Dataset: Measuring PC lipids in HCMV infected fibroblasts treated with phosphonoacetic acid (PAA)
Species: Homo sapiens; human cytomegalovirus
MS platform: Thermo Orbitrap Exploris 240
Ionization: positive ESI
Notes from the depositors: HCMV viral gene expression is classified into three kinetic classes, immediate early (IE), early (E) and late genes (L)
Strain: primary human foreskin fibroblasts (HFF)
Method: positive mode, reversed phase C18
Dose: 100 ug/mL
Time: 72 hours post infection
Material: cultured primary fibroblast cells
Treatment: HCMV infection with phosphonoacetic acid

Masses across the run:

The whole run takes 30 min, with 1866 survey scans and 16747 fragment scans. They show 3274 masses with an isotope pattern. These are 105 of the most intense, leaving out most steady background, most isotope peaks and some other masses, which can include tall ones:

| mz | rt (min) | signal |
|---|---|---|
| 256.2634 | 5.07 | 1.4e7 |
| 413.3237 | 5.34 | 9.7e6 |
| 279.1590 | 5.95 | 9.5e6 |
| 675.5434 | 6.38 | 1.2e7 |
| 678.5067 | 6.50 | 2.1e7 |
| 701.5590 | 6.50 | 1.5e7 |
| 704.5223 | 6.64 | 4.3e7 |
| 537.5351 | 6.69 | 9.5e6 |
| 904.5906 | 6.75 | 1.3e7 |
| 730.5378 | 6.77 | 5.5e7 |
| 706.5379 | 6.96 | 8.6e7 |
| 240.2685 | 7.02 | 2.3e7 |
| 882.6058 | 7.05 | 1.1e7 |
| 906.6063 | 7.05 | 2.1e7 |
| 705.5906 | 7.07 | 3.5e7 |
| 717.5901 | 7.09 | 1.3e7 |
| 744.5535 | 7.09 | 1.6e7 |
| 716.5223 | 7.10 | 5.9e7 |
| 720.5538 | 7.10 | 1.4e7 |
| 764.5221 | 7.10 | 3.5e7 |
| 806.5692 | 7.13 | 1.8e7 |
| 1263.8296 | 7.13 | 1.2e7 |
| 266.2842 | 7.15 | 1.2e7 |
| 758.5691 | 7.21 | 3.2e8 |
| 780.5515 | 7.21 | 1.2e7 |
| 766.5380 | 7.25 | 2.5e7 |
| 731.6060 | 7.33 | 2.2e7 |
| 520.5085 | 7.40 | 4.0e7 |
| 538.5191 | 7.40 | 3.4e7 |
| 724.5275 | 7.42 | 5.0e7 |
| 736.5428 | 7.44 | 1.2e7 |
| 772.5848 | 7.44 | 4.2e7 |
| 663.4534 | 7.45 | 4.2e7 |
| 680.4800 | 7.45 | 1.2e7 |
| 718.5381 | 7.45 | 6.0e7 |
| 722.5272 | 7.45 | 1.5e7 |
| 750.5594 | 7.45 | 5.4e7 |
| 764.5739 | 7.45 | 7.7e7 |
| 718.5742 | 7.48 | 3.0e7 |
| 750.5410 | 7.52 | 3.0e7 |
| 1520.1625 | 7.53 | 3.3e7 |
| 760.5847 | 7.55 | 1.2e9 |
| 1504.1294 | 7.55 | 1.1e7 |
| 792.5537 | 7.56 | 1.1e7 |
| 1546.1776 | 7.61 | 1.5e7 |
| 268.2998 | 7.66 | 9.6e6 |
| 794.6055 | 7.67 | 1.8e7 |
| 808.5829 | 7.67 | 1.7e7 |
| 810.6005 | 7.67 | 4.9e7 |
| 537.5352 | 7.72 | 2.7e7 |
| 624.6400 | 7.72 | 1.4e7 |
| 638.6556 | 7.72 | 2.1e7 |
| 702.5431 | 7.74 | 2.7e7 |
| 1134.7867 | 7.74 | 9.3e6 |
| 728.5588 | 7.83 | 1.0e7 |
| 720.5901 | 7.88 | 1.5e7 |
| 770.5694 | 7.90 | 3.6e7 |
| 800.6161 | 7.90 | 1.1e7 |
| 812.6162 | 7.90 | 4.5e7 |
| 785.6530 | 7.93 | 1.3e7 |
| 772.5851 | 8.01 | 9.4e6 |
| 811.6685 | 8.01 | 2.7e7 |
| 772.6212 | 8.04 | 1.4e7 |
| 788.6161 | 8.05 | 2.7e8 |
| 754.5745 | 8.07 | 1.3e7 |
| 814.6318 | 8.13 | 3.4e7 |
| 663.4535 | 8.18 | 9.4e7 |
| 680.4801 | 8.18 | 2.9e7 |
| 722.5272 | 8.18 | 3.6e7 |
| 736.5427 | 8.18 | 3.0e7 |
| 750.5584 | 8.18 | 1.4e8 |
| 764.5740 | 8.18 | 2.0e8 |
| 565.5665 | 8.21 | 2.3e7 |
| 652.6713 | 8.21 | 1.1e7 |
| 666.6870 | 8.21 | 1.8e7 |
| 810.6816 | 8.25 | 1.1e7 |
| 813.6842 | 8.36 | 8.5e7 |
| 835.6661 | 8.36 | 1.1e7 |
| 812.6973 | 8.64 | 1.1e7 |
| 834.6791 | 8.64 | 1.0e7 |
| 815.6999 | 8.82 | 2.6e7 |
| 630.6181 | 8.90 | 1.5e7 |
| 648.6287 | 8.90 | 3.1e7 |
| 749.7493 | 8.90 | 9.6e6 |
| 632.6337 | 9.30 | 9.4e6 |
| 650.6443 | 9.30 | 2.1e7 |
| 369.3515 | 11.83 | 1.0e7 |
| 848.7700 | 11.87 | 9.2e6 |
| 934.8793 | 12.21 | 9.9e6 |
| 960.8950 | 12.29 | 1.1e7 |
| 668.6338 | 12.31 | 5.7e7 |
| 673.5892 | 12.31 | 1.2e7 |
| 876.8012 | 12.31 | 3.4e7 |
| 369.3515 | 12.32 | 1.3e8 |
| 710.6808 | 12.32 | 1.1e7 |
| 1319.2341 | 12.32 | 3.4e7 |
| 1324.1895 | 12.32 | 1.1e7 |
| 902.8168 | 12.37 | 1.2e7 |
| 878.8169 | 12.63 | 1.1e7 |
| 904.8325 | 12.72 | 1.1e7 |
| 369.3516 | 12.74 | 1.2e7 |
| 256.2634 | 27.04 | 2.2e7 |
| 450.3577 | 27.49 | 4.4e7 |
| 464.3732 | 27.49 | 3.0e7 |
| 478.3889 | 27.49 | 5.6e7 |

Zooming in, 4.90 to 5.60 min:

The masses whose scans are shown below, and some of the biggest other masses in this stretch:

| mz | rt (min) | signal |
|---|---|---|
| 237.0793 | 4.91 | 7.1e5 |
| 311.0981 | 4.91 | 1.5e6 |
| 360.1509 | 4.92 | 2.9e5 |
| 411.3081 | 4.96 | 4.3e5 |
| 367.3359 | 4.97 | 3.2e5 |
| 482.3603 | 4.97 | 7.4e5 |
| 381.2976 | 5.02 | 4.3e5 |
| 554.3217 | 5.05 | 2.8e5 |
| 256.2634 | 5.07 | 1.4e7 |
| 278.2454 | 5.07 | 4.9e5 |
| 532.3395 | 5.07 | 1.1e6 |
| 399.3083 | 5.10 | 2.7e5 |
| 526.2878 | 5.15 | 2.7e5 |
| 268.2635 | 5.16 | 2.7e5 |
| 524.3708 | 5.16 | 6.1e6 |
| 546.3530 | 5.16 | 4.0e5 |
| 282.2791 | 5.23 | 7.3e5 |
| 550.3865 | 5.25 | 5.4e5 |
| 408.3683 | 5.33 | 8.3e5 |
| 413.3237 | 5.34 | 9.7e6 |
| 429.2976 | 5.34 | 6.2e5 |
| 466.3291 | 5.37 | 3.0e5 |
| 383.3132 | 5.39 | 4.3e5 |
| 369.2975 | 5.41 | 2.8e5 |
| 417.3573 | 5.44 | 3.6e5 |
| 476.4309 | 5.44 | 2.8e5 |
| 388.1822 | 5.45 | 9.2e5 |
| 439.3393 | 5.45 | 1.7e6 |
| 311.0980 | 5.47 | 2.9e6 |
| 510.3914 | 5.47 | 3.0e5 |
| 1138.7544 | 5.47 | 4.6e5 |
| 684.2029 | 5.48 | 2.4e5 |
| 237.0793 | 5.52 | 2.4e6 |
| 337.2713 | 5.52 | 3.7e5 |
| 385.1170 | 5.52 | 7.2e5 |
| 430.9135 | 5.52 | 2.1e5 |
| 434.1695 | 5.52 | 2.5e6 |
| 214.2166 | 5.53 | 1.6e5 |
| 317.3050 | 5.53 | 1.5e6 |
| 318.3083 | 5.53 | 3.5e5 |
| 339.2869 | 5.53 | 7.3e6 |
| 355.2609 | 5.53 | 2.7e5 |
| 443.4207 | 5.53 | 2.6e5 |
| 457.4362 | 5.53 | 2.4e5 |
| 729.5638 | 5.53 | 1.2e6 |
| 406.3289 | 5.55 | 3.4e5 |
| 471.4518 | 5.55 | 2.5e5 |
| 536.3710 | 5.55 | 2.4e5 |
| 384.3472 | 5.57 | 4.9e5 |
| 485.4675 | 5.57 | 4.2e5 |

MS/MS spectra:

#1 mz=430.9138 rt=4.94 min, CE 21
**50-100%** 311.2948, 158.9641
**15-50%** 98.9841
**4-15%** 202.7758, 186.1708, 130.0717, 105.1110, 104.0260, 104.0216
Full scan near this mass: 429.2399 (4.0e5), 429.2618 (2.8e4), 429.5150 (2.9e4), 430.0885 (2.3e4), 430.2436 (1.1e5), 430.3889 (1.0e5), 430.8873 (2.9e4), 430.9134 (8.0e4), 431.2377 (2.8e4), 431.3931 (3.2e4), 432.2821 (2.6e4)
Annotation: Reads as salt cluster ion. Estimated probability 0.80. The spectrum may be mixed.

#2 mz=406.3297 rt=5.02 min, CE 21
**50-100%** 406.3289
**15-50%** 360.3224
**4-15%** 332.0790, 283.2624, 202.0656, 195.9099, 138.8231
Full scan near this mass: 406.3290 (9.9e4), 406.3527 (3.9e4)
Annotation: Ion formula C23H45NNaO3+; adduct and structure open. This ion alone may not settle the call.

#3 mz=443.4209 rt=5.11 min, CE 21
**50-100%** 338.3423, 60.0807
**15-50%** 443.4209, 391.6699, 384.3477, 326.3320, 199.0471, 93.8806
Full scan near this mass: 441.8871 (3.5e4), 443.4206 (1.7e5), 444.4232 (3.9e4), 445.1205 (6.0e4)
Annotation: Ion formula C26H55N2O3+; adduct and structure open. Estimated probability 0.96.
Peaks: m/z 443.4209 C26H55N2O3+ precursor; m/z 384.3477 C23H46NO3+ loss of C3H9N; m/z 338.3423 C22H44NO+; m/z 60.0807 C3H10N+

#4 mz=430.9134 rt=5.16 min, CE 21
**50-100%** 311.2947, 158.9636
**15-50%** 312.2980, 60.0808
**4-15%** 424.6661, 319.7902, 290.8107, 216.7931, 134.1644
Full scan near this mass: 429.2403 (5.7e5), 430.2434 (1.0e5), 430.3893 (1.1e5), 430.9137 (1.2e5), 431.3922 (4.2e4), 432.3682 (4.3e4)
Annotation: Reads as salt cluster ion. A better scan would help confirm this. Estimated probability 0.78. The spectrum may be mixed.

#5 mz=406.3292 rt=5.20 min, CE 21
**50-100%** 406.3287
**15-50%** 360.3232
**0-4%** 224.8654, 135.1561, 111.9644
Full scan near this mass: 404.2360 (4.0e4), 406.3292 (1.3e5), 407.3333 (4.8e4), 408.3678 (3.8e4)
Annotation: Best ion formula, uncertain: C23H45NNaO3+. Estimated probability 0.54.
Peaks: m/z 406.3287 C23H45NNaO3+ precursor; m/z 360.3232 C22H43NNaO+ loss of CH2O2

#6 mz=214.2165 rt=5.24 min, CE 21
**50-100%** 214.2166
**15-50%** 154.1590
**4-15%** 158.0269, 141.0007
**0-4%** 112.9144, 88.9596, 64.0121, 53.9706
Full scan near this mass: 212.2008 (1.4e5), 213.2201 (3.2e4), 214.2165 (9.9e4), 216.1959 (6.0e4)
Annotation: Best ion formula, uncertain: C13H28NO+. This spectrum alone may not be enough to confirm it. Estimated probability 0.84.
Peaks: m/z 214.2166 C13H28NO+ precursor; m/z 154.1590 C10H20N+ loss of C3H8O

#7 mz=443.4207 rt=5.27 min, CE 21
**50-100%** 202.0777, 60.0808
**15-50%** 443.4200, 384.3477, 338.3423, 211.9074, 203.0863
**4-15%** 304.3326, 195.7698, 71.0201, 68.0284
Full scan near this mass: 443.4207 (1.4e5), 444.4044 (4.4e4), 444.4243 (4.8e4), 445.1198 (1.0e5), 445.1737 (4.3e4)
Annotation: Ion formula C26H55N2O3+; adduct and structure open. A better scan would help confirm this. Estimated probability 0.94.
Peaks: m/z 443.4200 C26H55N2O3+ precursor; m/z 384.3477 C23H46NO3+ loss of C3H9N; m/z 338.3423 C22H44NO+; m/z 60.0808 C3H10N+

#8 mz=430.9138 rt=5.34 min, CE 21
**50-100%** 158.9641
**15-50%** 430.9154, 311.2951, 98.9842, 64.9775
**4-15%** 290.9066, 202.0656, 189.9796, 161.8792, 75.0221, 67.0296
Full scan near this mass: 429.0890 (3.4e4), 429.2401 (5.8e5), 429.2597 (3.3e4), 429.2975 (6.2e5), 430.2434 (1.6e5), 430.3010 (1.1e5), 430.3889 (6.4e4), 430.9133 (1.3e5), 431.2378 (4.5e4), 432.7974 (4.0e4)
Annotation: Reads as salt cluster ion. Estimated probability 0.80. The spectrum may be mixed.

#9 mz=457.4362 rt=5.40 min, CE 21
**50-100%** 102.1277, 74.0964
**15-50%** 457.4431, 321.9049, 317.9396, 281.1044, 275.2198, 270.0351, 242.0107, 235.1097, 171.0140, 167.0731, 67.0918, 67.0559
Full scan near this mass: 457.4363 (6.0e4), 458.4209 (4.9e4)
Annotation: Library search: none. Ranked ion formulas (unconfirmed): C27H57N2O3+, score 0.08.

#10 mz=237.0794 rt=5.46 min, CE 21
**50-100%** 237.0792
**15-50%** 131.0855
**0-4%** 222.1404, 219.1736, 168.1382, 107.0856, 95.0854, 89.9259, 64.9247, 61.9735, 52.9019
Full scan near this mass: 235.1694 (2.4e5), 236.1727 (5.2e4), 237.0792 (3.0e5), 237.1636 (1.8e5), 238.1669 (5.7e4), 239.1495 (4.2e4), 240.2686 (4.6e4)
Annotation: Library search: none. Ranked ion formulas (unconfirmed): C12H14ClN2O+, score 0.18.

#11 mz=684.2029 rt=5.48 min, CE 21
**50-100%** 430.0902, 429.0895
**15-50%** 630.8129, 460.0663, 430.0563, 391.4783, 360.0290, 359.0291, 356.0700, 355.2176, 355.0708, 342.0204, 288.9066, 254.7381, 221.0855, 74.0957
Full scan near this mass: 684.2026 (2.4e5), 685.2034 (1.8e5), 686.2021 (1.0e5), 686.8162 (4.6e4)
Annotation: Reads as siloxane background ion. Estimated probability 0.95.

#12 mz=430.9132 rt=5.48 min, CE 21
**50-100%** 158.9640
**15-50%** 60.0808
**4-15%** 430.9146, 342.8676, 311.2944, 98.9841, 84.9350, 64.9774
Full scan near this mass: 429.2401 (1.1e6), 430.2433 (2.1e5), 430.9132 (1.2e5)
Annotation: Reads as salt cluster ion. Estimated probability 0.80. The spectrum may be mixed.

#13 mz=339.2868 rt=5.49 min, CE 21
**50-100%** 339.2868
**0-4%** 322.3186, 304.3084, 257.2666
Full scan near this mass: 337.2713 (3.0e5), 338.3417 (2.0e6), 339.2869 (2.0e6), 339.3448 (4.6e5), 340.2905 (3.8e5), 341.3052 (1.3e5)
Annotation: Ion formula C19H40NaO3+; adduct and structure open. This ion alone may not settle the call.

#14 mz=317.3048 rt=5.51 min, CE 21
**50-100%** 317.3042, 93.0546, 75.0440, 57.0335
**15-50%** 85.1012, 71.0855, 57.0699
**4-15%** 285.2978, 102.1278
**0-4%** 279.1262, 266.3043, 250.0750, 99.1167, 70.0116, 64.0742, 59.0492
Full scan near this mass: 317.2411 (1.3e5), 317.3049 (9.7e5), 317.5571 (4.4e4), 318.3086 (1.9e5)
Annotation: Appears at about the same time as scan 13, and the two masses fit one molecule, C19H40O3, as [M+Na]+ there and [M+H]+ here. Probably MG O-16:0, C19H40O3, as [M+H]+. Estimated probability 0.79.
Peaks: m/z 317.3042 C19H41O3+ precursor; m/z 93.0546 C3H9O3+; m/z 85.1012 C6H13+; m/z 75.0440 C3H7O2+; m/z 71.0855 C5H11+; m/z 57.0699 C4H9+; m/z 57.0335 C3H5O+

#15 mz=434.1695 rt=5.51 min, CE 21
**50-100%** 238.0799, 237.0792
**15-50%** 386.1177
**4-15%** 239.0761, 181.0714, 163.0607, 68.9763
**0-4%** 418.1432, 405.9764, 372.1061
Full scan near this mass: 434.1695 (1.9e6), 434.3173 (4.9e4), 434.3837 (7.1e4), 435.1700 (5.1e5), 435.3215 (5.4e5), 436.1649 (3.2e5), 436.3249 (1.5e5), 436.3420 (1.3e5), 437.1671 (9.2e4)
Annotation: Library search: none. Ranked ion formulas (unconfirmed): C18H33N3O3PS2+, score 0.09.

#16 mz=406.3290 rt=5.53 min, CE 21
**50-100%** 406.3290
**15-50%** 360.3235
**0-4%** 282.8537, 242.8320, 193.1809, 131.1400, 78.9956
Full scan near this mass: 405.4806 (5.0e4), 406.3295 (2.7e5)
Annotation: Best ion formula, uncertain: C23H45NNaO3+. A better scan would help confirm this. Estimated probability 0.75.
Peaks: m/z 406.3290 C23H45NNaO3+ precursor; m/z 360.3235 C22H43NNaO+ loss of CH2O2

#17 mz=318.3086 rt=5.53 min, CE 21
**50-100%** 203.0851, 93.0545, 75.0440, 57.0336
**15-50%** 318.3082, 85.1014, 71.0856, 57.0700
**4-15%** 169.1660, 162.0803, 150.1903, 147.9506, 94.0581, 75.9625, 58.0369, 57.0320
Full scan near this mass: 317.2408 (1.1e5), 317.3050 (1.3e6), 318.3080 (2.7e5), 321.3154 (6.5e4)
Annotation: Probably MG O-16:0, C19H40O3, as [M+H]+. The selected precursor is its M+1 isotope peak. Estimated probability 0.74.

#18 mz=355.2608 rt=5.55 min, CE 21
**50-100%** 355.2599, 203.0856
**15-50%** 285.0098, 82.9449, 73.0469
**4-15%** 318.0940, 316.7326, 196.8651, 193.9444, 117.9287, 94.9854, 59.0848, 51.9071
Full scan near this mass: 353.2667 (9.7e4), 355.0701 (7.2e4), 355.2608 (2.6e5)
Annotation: Elutes with scan 14, and the two masses fit one molecule, C19H40O3, as [M+H]+ there and [M+K]+ here. So this ion is probably C19H40KO3+.

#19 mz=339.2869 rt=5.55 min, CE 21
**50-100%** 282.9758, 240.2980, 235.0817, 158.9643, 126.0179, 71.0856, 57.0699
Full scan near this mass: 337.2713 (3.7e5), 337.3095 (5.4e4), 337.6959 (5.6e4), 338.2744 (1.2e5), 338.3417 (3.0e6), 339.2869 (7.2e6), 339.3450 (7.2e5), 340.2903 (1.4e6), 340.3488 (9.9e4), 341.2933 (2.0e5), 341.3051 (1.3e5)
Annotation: Elutes with scan 14, and the two masses fit one molecule, C19H40O3, as [M+H]+ there and [M+Na]+ here. So this ion is probably C19H40NaO3+.

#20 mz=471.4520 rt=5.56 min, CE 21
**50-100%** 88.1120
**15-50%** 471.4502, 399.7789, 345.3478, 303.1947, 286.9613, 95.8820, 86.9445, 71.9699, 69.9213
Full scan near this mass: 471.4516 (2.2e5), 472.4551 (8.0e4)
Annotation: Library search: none. Ranked ion formulas (unconfirmed): C28H59N2O3+, score 0.14.

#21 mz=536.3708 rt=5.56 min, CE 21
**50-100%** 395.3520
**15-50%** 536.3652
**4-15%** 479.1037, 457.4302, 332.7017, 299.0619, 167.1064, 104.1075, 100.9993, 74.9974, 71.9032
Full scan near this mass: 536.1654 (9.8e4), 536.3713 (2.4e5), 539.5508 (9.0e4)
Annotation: [M+H]+ of LPE 22:1, C27H54NO7P (rule-based lipid annotation). Double-bond position and branching are not determined.
Peaks: m/z 536.3652 C27H55NO7P+ precursor; m/z 395.3520 C25H47O3+; m/z 167.1064 C10H15O2+; m/z 100.9993 H6O4P+

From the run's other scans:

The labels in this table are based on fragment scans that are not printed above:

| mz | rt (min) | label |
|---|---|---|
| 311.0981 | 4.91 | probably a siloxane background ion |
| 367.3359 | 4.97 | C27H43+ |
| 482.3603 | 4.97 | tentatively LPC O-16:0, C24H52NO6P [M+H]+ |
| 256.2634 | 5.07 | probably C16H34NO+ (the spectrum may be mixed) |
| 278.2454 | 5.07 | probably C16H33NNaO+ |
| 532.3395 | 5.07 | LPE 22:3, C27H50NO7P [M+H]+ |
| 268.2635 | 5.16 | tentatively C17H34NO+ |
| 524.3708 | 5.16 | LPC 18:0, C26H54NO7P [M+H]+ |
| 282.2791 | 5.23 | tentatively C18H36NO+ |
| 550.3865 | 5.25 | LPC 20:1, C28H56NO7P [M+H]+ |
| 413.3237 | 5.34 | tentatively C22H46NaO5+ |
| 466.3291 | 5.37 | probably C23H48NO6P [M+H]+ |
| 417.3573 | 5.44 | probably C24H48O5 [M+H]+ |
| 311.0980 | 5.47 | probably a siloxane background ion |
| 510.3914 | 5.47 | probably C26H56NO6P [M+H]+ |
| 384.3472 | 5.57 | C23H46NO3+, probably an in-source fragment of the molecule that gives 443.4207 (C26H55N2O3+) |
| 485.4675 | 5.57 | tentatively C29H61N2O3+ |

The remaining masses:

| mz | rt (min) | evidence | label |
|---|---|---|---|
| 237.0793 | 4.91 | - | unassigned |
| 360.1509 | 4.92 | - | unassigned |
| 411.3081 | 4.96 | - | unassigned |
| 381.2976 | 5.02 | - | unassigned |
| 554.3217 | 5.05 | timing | probably [M+Na]+ of the molecule that gives 532.3395 (LPE 22:3) |
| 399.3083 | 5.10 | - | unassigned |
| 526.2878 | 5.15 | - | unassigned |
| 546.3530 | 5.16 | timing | probably [M+Na]+ of the molecule that gives 524.3708 (LPC 18:0) |
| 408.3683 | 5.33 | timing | probably [M+NH4]+ of the molecule that gives 413.3237 (tentatively C22H46O5) |
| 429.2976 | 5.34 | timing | probably [M+K]+ of the molecule that gives 413.3237 (tentatively C22H46O5) |
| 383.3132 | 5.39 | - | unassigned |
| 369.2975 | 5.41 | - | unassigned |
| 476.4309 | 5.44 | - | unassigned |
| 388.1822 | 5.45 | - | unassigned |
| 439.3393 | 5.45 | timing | probably [M+Na]+ of the molecule that gives 417.3573 (C24H48O5) |
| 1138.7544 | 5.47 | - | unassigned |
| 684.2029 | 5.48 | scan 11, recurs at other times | probably a siloxane background ion (perhaps background, or a peak's tail) |
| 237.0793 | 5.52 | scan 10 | unassigned |
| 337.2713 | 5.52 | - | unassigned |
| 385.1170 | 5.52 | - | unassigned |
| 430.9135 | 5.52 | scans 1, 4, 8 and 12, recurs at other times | probably a salt cluster ion (perhaps background, or a peak's tail) |
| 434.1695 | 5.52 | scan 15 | unassigned |
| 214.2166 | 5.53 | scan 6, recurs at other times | tentatively C13H28NO+ (perhaps background, or a peak's tail) |
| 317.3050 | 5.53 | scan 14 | likely MG O-16:0, C19H40O3 [M+H]+ |
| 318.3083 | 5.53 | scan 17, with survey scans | probably an isotope peak of 317.3050 |
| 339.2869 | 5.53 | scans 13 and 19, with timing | probably [M+Na]+ of the molecule that gives 317.3050 (likely MG O-16:0) |
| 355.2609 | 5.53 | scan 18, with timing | probably [M+K]+ of the molecule that gives 317.3050 (likely MG O-16:0) |
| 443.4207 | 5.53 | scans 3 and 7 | C26H55N2O3+ |
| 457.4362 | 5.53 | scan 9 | unassigned |
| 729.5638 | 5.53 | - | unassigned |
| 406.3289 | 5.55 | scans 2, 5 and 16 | probably C23H45NNaO3+ |
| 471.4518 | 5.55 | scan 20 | unassigned |
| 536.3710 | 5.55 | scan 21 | LPE 22:1, C27H54NO7P [M+H]+ |

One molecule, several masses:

- At 5.07 min, 2 masses probably come from one molecule, LPE 22:3 (C27H50NO7P): 532.3395 [M+H]+ and 554.3217 [M+Na]+.
- At 5.16 min, 2 masses probably come from one molecule, LPC 18:0 (C26H54NO7P): 524.3708 [M+H]+ and 546.3530 [M+Na]+.
- At 5.34 min, 3 masses probably come from one molecule, C22H46O5: 413.3237 [M+Na]+, 408.3683 [M+NH4]+ and 429.2976 [M+K]+.
- At 5.44 min, 2 masses probably come from one molecule, C24H48O5: 417.3573 [M+H]+ and 439.3393 [M+Na]+.
- At 5.53 min, 3 masses probably come from one molecule, likely MG O-16:0 (C19H40O3): 317.3050 [M+H]+, 339.2869 [M+Na]+ and 355.2609 [M+K]+.